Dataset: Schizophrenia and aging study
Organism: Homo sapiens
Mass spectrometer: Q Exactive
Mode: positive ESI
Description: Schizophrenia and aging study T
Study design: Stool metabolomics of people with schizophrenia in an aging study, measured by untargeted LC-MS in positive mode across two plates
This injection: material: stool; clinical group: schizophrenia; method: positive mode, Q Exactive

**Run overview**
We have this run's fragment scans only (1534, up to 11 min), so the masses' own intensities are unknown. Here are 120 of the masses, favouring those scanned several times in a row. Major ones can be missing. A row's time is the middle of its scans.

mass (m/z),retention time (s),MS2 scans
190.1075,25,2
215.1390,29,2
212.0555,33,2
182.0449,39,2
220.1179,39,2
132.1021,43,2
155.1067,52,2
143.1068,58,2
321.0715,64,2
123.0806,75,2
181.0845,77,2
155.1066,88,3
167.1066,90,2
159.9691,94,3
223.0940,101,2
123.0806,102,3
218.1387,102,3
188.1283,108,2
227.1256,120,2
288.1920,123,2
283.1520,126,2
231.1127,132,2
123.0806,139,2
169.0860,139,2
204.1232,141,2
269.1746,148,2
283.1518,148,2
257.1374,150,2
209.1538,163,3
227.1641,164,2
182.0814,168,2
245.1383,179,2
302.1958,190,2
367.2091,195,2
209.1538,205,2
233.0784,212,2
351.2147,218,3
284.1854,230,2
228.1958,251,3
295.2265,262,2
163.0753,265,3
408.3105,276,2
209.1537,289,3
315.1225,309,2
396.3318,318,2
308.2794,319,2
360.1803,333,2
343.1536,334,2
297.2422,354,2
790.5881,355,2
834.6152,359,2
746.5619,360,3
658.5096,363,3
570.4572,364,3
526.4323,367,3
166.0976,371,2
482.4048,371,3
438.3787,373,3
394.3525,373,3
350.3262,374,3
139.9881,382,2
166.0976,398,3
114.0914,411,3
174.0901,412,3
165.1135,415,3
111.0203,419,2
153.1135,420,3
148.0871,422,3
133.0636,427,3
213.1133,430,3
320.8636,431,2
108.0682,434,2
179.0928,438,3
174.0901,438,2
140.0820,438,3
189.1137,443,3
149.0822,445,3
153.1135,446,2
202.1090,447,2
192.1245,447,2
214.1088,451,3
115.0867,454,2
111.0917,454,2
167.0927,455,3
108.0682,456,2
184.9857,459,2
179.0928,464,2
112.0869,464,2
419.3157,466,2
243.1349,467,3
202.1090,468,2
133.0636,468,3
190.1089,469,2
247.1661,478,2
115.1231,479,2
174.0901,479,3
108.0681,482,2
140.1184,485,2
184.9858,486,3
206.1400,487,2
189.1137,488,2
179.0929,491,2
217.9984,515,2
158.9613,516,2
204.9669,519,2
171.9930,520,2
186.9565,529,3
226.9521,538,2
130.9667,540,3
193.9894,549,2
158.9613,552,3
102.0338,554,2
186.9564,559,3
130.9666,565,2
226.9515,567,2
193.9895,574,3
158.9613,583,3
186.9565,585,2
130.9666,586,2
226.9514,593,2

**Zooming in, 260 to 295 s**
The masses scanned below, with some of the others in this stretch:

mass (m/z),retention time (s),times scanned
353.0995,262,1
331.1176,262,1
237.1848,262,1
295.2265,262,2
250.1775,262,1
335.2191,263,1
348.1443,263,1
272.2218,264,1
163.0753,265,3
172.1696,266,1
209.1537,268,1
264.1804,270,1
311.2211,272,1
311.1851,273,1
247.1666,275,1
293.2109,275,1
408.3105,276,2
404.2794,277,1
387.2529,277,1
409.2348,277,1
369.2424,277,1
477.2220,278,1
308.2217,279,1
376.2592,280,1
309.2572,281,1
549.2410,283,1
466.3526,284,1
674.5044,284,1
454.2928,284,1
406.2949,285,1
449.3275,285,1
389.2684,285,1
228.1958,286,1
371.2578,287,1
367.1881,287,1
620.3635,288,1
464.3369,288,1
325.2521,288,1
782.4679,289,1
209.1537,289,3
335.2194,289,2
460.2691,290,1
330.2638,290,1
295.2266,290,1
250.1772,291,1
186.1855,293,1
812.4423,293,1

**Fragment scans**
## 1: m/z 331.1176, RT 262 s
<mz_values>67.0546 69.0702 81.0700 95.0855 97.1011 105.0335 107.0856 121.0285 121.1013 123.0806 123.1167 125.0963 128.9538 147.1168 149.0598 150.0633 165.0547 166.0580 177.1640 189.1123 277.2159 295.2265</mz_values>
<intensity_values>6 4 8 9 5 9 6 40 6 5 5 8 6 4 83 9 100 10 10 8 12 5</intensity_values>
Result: Likely formula C18H18O6 ([M+H]+, ion C18H19O6+). (p = 0.96). Likely class: Benzene and substituted derivatives.
Assigned peaks: 67.0546 = C5H7+ | 69.0702 = C5H9+ | 81.0700 = C6H9+ | 95.0855 = C7H11+ | 97.1011 = C7H13+ | 105.0335 = C7H5O+ | 107.0856 = C8H11+ | 121.0285 = C7H5O2+ | 121.1013 = C9H13+ | 123.0806 = C8H11O+ | 125.0963 = C8H13O+ | 149.0598 = C9H9O2+ | 165.0547 = C9H9O3+
Structure candidates for C18H18O6 [M+H]+, most likely first: O=C(OCCOCCOC(=O)c1ccc(O)cc1)c1ccccc1 (in silico) (15%) | O=C(OCCOCCOC(=O)c1ccccc1O)c1ccccc1 (in silico) (3%) | none of these (82%)

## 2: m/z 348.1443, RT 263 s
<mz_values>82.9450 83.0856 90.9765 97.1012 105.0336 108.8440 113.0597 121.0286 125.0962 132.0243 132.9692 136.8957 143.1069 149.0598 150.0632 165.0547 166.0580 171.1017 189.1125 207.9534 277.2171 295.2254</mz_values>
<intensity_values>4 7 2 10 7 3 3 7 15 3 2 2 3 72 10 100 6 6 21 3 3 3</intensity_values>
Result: Appears at about the same time as scan 1, and together they fit one molecule, C18H18O6, as [M+H]+ there and [M+NH4]+ here. The ion is then C18H22NO6+.
Assigned peaks: 83.0856 = C6H11+ | 97.1012 = C7H13+ | 105.0336 = C7H5O+ | 121.0286 = C7H5O2+ | 125.0962 = C8H13O+ | 149.0598 = C9H9O2+ | 165.0547 = C9H9O3+ | 171.1017 = C9H15O3+ | 189.1125 = C9H17O4+
Structure candidates for C18H18O6 [M+NH4]+, most likely first: O=C(OCCOCCOC(=O)c1ccc(O)cc1)c1ccccc1 (in silico) (6%) | O=C(OCCOCCOC(=O)c1ccccc1O)c1ccccc1 (in silico) (4%) | none of these (90%)

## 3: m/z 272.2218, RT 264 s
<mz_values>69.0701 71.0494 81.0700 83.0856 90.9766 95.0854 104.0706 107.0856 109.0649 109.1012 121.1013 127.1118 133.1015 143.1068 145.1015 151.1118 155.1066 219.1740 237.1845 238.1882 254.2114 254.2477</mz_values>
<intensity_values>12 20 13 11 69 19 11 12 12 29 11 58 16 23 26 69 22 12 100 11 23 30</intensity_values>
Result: Composition C15H30NO3+; not identified further. (p = 1.00).
Assigned peaks: 69.0701 = C5H9+ | 71.0494 = C4H7O+ | 81.0700 = C6H9+ | 83.0856 = C6H11+ | 95.0854 = C7H11+ | 107.0856 = C8H11+ | 109.0649 = C7H9O+ | 109.1012 = C8H13+ | 121.1013 = C9H13+ | 127.1118 = C8H15O+ | 133.1015 = C10H13+ | 143.1068 = C8H15O2+ | 145.1015 = C11H13+ | 155.1066 = C9H15O2+ | 219.1740 = C15H23O+ (2 H2O + NH3 lost) | 237.1845 = C15H25O2+ (H2O + NH3 lost) | 254.2114 = C15H28NO2+ (H2O lost)

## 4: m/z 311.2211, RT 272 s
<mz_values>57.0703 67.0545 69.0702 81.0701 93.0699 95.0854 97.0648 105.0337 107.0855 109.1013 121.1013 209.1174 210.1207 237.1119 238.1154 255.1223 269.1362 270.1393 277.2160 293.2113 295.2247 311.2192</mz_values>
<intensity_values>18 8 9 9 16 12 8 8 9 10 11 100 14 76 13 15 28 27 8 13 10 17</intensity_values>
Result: Composition C18H31O4+; not identified further. (p = 0.99).
Assigned peaks: 57.0703 = C4H9+ | 67.0545 = C5H7+ | 69.0702 = C5H9+ | 81.0701 = C6H9+ | 93.0699 = C7H9+ | 95.0854 = C7H11+ | 97.0648 = C6H9O+ | 105.0337 = C7H5O+ | 107.0855 = C8H11+ | 109.1013 = C8H13+ | 121.1013 = C9H13+ | 209.1174 = C12H17O3+ | 293.2113 = C18H29O3+ (H2O lost) | 311.2192 = C18H31O4+ precursor

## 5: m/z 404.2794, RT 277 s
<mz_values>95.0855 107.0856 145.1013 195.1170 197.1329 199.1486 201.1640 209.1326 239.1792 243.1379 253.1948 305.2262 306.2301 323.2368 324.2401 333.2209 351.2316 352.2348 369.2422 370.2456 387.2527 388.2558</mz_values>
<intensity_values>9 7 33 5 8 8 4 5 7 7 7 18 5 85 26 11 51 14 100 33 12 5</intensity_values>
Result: Composition C24H38NO4+; not identified further. (p = 1.00). Likely class: Steroids and steroid derivatives.
Assigned peaks: 95.0855 = C7H11+ | 107.0856 = C8H11+ | 145.1013 = C11H13+ | 195.1170 = C15H15+ | 197.1329 = C15H17+ | 199.1486 = C15H19+ | 201.1640 = C15H21+ | 209.1326 = C16H17+ | 239.1792 = C18H23+ | 243.1379 = C16H19O2+ | 253.1948 = C19H25+ | 305.2262 = C23H29+ | 323.2368 = C23H31O+ | 333.2209 = C24H29O+ | 351.2316 = C24H31O2+ (2 H2O + NH3 lost) | 369.2422 = C24H33O3+ (H2O + NH3 lost) | 387.2527 = C24H35O4+ (NH3 lost)

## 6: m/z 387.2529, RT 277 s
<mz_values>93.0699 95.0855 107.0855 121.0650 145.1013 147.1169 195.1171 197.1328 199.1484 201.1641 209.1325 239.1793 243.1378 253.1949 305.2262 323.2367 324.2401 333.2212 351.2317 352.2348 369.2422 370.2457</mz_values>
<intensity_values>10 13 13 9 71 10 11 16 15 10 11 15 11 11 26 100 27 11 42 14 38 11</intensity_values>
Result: Composition C24H35O4+; not identified further. (p = 1.00).
Assigned peaks: 93.0699 = C7H9+ | 95.0855 = C7H11+ | 107.0855 = C8H11+ | 121.0650 = C8H9O+ | 145.1013 = C11H13+ | 147.1169 = C11H15+ | 195.1171 = C15H15+ | 197.1328 = C15H17+ | 199.1484 = C15H19+ | 201.1641 = C15H21+ | 209.1325 = C16H17+ | 239.1793 = C18H23+ | 243.1378 = C16H19O2+ | 253.1949 = C19H25+ | 305.2262 = C23H29+ | 323.2367 = C23H31O+ (CH2O2 + H2O lost) | 333.2212 = C24H29O+ (3 H2O lost) | 351.2317 = C24H31O2+ (2 H2O lost) | 369.2422 = C24H33O3+ (H2O lost)

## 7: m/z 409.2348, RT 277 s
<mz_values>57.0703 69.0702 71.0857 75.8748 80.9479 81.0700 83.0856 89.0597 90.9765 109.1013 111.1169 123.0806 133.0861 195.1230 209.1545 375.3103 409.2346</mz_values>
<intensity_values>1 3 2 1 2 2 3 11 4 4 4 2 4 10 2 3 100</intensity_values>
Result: Composition C24H34NaO4+; not identified further. This ion alone may not settle the call. (p = 0.98).
Assigned peaks: 57.0703 = C4H9+ | 69.0702 = C5H9+ | 71.0857 = C5H11+ | 81.0700 = C6H9+ | 83.0856 = C6H11+ | 109.1013 = C8H13+ | 111.1169 = C8H15+ | 123.0806 = C8H11O+ | 209.1545 = C13H21O2+ | 409.2346 = C24H34NaO4+ precursor

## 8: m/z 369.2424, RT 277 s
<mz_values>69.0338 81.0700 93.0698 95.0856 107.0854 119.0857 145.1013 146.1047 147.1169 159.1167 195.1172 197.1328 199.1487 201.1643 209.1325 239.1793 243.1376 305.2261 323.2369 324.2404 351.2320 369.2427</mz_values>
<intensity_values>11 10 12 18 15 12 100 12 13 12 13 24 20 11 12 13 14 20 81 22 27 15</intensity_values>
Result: Composition C24H33O3+; not identified further. (p = 0.99).
Assigned peaks: 69.0338 = C4H5O+ | 81.0700 = C6H9+ | 93.0698 = C7H9+ | 95.0856 = C7H11+ | 107.0854 = C8H11+ | 119.0857 = C9H11+ | 145.1013 = C11H13+ | 147.1169 = C11H15+ | 159.1167 = C12H15+ | 195.1172 = C15H15+ | 197.1328 = C15H17+ | 199.1487 = C15H19+ | 201.1643 = C15H21+ | 209.1325 = C16H17+ | 239.1793 = C18H23+ | 243.1376 = C16H19O2+ | 305.2261 = C23H29+ (CH2O2 + H2O lost) | 323.2369 = C23H31O+ (CH2O2 lost) | 351.2320 = C24H31O2+ (H2O lost) | 369.2427 = C24H33O3+ precursor

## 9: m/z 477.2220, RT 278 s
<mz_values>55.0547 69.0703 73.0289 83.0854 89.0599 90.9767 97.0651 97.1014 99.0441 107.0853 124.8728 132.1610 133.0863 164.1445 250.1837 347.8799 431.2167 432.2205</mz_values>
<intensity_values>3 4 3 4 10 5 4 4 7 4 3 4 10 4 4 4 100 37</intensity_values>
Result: Neutral losses: CH2O2 to 431.2167. By mass alone: 133.0863 C6H13O3+, 99.0441 C5H7O2+, 89.0599 C4H9O2+.

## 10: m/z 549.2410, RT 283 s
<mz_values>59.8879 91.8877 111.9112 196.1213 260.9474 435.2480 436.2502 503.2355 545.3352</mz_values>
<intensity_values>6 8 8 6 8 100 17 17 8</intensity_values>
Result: Neutral losses: CH2O2 to 503.2355. Formula candidates: C31H37N2O5S+, score 0.22.

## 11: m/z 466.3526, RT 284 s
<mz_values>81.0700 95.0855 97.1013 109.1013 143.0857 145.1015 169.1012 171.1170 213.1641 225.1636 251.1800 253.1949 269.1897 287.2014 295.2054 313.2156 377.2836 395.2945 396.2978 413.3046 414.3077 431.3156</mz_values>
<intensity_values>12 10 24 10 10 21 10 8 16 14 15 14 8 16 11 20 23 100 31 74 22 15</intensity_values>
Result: Likely formula C27H44O5 ([M+NH4]+, ion C27H48NO5+). (p = 0.99). Likely class: Steroids and steroid derivatives.
Assigned peaks: 81.0700 = C6H9+ | 95.0855 = C7H11+ | 97.1013 = C7H13+ | 109.1013 = C8H13+ | 143.0857 = C11H11+ | 145.1015 = C11H13+ | 169.1012 = C13H13+ | 171.1170 = C13H15+ | 213.1641 = C16H21+ | 225.1636 = C17H21+ | 251.1800 = C19H23+ | 253.1949 = C19H25+ | 377.2836 = C27H37O+ | 395.2945 = C27H39O2+ | 413.3046 = C27H41O3+ (2 H2O + NH3 lost) | 431.3156 = C27H43O4+ (H2O + NH3 lost)

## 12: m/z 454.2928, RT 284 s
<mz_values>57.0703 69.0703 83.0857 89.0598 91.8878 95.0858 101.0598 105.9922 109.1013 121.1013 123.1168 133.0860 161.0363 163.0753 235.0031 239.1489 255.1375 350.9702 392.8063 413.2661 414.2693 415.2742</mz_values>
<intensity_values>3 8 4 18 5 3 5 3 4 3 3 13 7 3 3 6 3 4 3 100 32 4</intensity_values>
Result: Best ion formula, uncertain: C26H41NNaO4+. This ion alone may not settle the call. (p = 0.59).
Assigned peaks: 69.0703 = C5H9+ | 83.0857 = C6H11+ | 101.0598 = C5H9O2+ | 109.1013 = C8H13+ | 413.2661 = C24H38NaO4+ (C2H3N lost)

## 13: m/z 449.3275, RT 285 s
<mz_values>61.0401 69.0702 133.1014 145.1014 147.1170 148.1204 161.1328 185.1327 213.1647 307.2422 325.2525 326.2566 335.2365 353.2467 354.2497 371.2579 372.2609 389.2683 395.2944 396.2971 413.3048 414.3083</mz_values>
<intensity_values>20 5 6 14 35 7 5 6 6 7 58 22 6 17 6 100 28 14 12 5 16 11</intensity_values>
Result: Best ion formula, uncertain: C27H45O5+. (p = 0.56).
Assigned peaks: 69.0702 = C5H9+ | 133.1014 = C10H13+ | 145.1014 = C11H13+ | 147.1170 = C11H15+ | 161.1328 = C12H17+ | 185.1327 = C14H17+ | 213.1647 = C16H21+ | 335.2365 = C24H31O+ | 353.2467 = C24H33O2+ | 371.2579 = C24H35O3+ | 389.2683 = C24H37O4+ (C3H8O lost) | 395.2944 = C27H39O2+ (3 H2O lost) | 413.3048 = C27H41O3+ (2 H2O lost)

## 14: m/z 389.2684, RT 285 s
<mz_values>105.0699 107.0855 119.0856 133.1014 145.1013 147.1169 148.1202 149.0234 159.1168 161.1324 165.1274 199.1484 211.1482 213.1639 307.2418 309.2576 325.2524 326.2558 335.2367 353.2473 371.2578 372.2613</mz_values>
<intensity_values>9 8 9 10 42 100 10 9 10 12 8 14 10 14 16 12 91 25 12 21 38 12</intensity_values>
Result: Composition C24H37O4+; not identified further. (p = 1.00). Likely class: Steroids and steroid derivatives.
Assigned peaks: 105.0699 = C8H9+ | 107.0855 = C8H11+ | 119.0856 = C9H11+ | 133.1014 = C10H13+ | 145.1013 = C11H13+ | 147.1169 = C11H15+ | 149.0234 = C8H5O3+ | 159.1168 = C12H15+ | 161.1324 = C12H17+ | 165.1274 = C11H17O+ | 199.1484 = C15H19+ | 211.1482 = C16H19+ | 213.1639 = C16H21+ | 307.2418 = C23H31+ | 309.2576 = C23H33+ (CH4O4 lost) | 325.2524 = C23H33O+ (CH2O2 + H2O lost) | 335.2367 = C24H31O+ (3 H2O lost) | 353.2473 = C24H33O2+ (2 H2O lost) | 371.2578 = C24H35O3+ (H2O lost)

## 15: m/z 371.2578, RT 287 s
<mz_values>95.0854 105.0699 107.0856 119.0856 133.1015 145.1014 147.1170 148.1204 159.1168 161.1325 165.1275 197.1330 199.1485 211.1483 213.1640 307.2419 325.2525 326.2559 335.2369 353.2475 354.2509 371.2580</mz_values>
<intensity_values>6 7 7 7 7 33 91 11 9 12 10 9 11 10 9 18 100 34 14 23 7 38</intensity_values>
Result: Composition C24H35O3+; not identified further. (p = 1.00). Likely class: Steroids and steroid derivatives.
Assigned peaks: 95.0854 = C7H11+ | 105.0699 = C8H9+ | 107.0856 = C8H11+ | 119.0856 = C9H11+ | 133.1015 = C10H13+ | 145.1014 = C11H13+ | 147.1170 = C11H15+ | 159.1168 = C12H15+ | 161.1325 = C12H17+ | 165.1275 = C11H17O+ | 197.1330 = C15H17+ | 199.1485 = C15H19+ | 211.1483 = C16H19+ | 213.1640 = C16H21+ | 307.2419 = C23H31+ (CH2O2 + H2O lost) | 325.2525 = C23H33O+ (CH2O2 lost) | 335.2369 = C24H31O+ (2 H2O lost) | 353.2475 = C24H33O2+ (H2O lost) | 371.2580 = C24H35O3+ precursor
Structure candidates for C24H34O3 [M+H]+, most likely first: CC(CCC(=O)O)C1CCC2C3C=CC4C=CCCC4(C)C3CC(=O)C12C (in silico) (10%) | 3-Oxo-5beta-chola-8(14),11-dien-24-oic Acid, CC(CCC(=O)O)C1CCC2=C3CCC4CC(=O)CCC4(C)C3C=CC21C (4%) | none of these (86%)

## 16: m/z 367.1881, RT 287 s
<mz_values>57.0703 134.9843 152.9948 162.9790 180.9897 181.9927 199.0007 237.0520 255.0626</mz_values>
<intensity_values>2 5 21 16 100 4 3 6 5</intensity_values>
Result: Likely formula C16H31O7P ([M+H]+, ion C16H32O7P+). (p = 0.94). Likely class: Organic phosphonic acids and derivatives.
Assigned peaks: 134.9843 = C3H4O4P+ | 152.9948 = C3H6O5P+ | 162.9790 = C4H4O5P+ | 180.9897 = C4H6O6P+ | 237.0520 = C8H14O6P+ | 255.0626 = C8H16O7P+
Structure candidates for C16H31O7P [M+H]+, most likely first: CCCCOC(=O)CC(C(=O)O)P(=O)(OCCCC)OCCCC (in silico) (7%) | CCCCOC(=O)CC(C(=O)OCCCC)P(=O)(OCC)OCC (in silico) (5%) | none of these (88%)

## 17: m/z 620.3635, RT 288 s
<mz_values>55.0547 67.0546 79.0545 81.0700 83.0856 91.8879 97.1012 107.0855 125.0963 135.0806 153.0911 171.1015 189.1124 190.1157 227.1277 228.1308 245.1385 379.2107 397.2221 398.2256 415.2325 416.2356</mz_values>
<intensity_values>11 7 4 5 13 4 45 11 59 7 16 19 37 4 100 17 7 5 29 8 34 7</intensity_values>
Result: Best ion formula, uncertain: C30H54NO12+.
Assigned peaks: 55.0547 = C4H7+ | 67.0546 = C5H7+ | 81.0700 = C6H9+ | 83.0856 = C6H11+ | 97.1012 = C7H13+ | 107.0855 = C8H11+ | 125.0963 = C8H13O+ | 135.0806 = C9H11O+ | 153.0911 = C9H13O2+ | 171.1015 = C9H15O3+ | 189.1124 = C9H17O4+ | 227.1277 = C12H19O4+ | 245.1385 = C12H21O5+ | 397.2221 = C21H33O7+ | 415.2325 = C21H35O8+

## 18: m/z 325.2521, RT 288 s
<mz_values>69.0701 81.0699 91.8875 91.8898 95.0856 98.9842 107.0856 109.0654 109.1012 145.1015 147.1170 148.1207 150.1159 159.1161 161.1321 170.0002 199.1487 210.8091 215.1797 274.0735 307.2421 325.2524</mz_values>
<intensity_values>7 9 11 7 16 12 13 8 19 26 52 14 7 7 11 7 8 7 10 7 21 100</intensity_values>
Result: Best ion formula, uncertain: C23H33O+. (p = 0.81).
Assigned peaks: 69.0701 = C5H9+ | 81.0699 = C6H9+ | 95.0856 = C7H11+ | 107.0856 = C8H11+ | 109.0654 = C7H9O+ | 109.1012 = C8H13+ | 145.1015 = C11H13+ | 147.1170 = C11H15+ | 159.1161 = C12H15+ | 161.1321 = C12H17+ | 199.1487 = C15H19+ | 215.1797 = C16H23+ | 307.2421 = C23H31+ (H2O lost) | 325.2524 = C23H33O+ precursor
Structure candidates for C23H32O [M+H]+, most likely first: CC12CCCCC1=CCC1C2CCC2(C)C(c3ccoc3)CCC12 (13%) | CC12CCCC=C1CCC1C2CCC2(C)C(c3ccoc3)CCC12 (9%) | CC12CCCC=C1CCC1C2CCC2(C)C(c3ccco3)CCC12 (6%) | none of these (72%)

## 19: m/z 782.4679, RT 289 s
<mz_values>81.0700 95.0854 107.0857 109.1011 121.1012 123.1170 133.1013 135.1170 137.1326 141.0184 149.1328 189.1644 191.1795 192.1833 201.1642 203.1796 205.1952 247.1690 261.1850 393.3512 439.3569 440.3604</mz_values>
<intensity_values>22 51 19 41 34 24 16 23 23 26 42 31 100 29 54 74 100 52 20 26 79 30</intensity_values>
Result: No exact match. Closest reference: Zingibroside R1, CC1(C)CCC2(C(=O)O)CCC3(C)C(=CCC4C5(C)CCC(OC6OC(C(=O)O)C(O)C(O)C6OC6OC(CO)C(O)C(O)C6O)C(C)(C)C5CCC43C)C2C1 ([M+NH4]+ 812.4791), shifted by -30.0106 (-CH2O). That gives C41H64O13 ([M+NH4]+). The formula is firmer than the structure.
Assigned peaks: 81.0700 = C6H9+ | 95.0854 = C7H11+ | 107.0857 = C8H11+ | 109.1011 = C8H13+ | 121.1012 = C9H13+ | 123.1170 = C9H15+ | 133.1013 = C10H13+ | 135.1170 = C10H15+ | 137.1326 = C10H17+ | 141.0184 = C6H5O4+ | 149.1328 = C11H17+ | 189.1644 = C14H21+ | 191.1795 = C14H23+ | 201.1642 = C15H21+ | 203.1796 = C15H23+ | 205.1952 = C15H25+ | 247.1690 = C16H23O2+ | 261.1850 = C17H25O2+ | 393.3512 = C29H45+ | 439.3569 = C30H47O2+

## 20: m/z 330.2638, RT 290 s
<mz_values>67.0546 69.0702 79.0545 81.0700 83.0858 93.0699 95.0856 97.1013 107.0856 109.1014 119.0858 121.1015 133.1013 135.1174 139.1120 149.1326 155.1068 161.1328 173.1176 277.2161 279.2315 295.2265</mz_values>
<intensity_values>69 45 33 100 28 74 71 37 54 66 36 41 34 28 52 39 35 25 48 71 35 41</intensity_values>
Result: Likely formula C18H32O4 ([M+NH4]+, ion C18H36NO4+). (p = 0.97).
Assigned peaks: 67.0546 = C5H7+ | 69.0702 = C5H9+ | 79.0545 = C6H7+ | 81.0700 = C6H9+ | 83.0858 = C6H11+ | 93.0699 = C7H9+ | 95.0856 = C7H11+ | 97.1013 = C7H13+ | 107.0856 = C8H11+ | 109.1014 = C8H13+ | 119.0858 = C9H11+ | 121.1015 = C9H13+ | 133.1013 = C10H13+ | 135.1174 = C10H15+ | 139.1120 = C9H15O+ | 149.1326 = C11H17+ | 155.1068 = C9H15O2+ | 161.1328 = C12H17+ | 173.1176 = C9H17O3+ | 277.2161 = C18H29O2+ (2 H2O + NH3 lost) | 295.2265 = C18H31O3+ (H2O + NH3 lost)

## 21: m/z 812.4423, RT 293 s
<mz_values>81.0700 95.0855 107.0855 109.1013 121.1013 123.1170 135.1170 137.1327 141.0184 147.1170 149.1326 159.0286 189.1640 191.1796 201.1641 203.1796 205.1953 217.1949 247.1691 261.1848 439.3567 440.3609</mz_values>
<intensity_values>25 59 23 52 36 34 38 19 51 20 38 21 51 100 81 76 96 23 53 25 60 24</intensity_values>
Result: Likely formula C41H62O15 ([M+NH4]+, ion C41H66NO15+). (p = 0.93). Likely class: Prenol lipids.
Assigned peaks: 81.0700 = C6H9+ | 95.0855 = C7H11+ | 107.0855 = C8H11+ | 109.1013 = C8H13+ | 121.1013 = C9H13+ | 123.1170 = C9H15+ | 135.1170 = C10H15+ | 137.1327 = C10H17+ | 141.0184 = C6H5O4+ | 147.1170 = C11H15+ | 149.1326 = C11H17+ | 159.0286 = C6H7O5+ | 189.1640 = C14H21+ | 191.1796 = C14H23+ | 201.1641 = C15H21+ | 203.1796 = C15H23+ | 205.1953 = C15H25+ | 217.1949 = C16H25+ | 247.1691 = C16H23O2+ | 261.1848 = C17H25O2+ | 439.3567 = C30H47O2+
Structure candidates for C41H62O15 [M+NH4]+, most likely first: Betavulgaroside IV, CC1(C)CCC2(C(=O)O)CCC3(C)C(=CCC4C5(C)CCC(OC6OC(C(=O)O)C(O)C(OC(OCC(=O)O)C(O)C(=O)O)C6O)C(C)(C)C5CCC43C)C2C1 (43%) | CC1C(OC2OC(C(=O)O)C(O)C(O)C2OC2OC(C(=O)O)C(O)C(O)C2O)CCC2(C)C1CCC1(C)C2CC=C2C3CC(C)(C(=O)O)CCC3(C)CCC21C (7%) | none of these (50%)

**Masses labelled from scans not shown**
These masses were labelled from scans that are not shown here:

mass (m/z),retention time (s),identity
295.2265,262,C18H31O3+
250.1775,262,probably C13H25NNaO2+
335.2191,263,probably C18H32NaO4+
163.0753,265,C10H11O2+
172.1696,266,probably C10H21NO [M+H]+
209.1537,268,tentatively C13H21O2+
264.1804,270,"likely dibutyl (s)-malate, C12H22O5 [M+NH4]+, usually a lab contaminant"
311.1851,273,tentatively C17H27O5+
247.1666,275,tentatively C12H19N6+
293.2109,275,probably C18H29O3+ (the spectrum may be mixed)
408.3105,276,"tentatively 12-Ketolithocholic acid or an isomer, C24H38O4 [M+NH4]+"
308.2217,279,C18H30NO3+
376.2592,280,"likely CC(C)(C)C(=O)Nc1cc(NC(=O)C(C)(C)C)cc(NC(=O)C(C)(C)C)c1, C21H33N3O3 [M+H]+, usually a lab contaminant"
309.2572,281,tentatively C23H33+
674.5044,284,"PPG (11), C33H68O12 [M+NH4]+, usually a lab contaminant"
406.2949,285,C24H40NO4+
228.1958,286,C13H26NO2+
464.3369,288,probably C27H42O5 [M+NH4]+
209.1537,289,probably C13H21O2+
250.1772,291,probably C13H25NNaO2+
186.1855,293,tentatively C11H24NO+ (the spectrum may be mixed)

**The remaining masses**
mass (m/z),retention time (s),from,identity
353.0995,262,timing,probably [M+Na]+ of the molecule that gives 331.1176 (C18H18O6)
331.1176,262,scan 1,probably C18H18O6 [M+H]+
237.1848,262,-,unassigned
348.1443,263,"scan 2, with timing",probably [M+NH4]+ of the molecule that gives 331.1176 (C18H18O6)
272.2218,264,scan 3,C15H30NO3+
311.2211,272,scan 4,C18H31O4+
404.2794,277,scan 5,C24H38NO4+
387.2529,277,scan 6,C24H35O4+
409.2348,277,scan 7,probably C24H34NaO4+
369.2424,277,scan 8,C24H33O3+
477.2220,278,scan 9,unassigned
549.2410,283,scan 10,unassigned
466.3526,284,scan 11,probably C27H44O5 [M+NH4]+
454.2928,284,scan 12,tentatively C26H41NNaO4+
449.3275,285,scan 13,tentatively C27H45O5+
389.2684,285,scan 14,C24H37O4+
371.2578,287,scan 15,C24H35O3+
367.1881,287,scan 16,probably C16H31O7P [M+H]+
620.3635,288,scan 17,tentatively C30H54NO12+
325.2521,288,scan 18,tentatively C23H33O+
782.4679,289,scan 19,probably C41H64O13 [M+NH4]+
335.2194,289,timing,probably [M+Na]+ of the molecule that gives 330.2638 (C18H32O4)
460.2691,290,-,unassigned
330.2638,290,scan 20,probably C18H32O4 [M+NH4]+
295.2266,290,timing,probably [M+H-H2O]+ of the molecule that gives 330.2638 (C18H32O4)
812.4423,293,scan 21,probably C41H62O15 [M+NH4]+

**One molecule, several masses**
- At 262 s, 3 masses probably come from one molecule, C18H18O6: 331.1176 [M+H]+, 353.0995 [M+Na]+ and 348.1443 [M+NH4]+.
- At 290 s, 3 masses probably come from one molecule, C18H32O4: 330.2638 [M+NH4]+, 335.2194 [M+Na]+ and 295.2266 [M+H-H2O]+.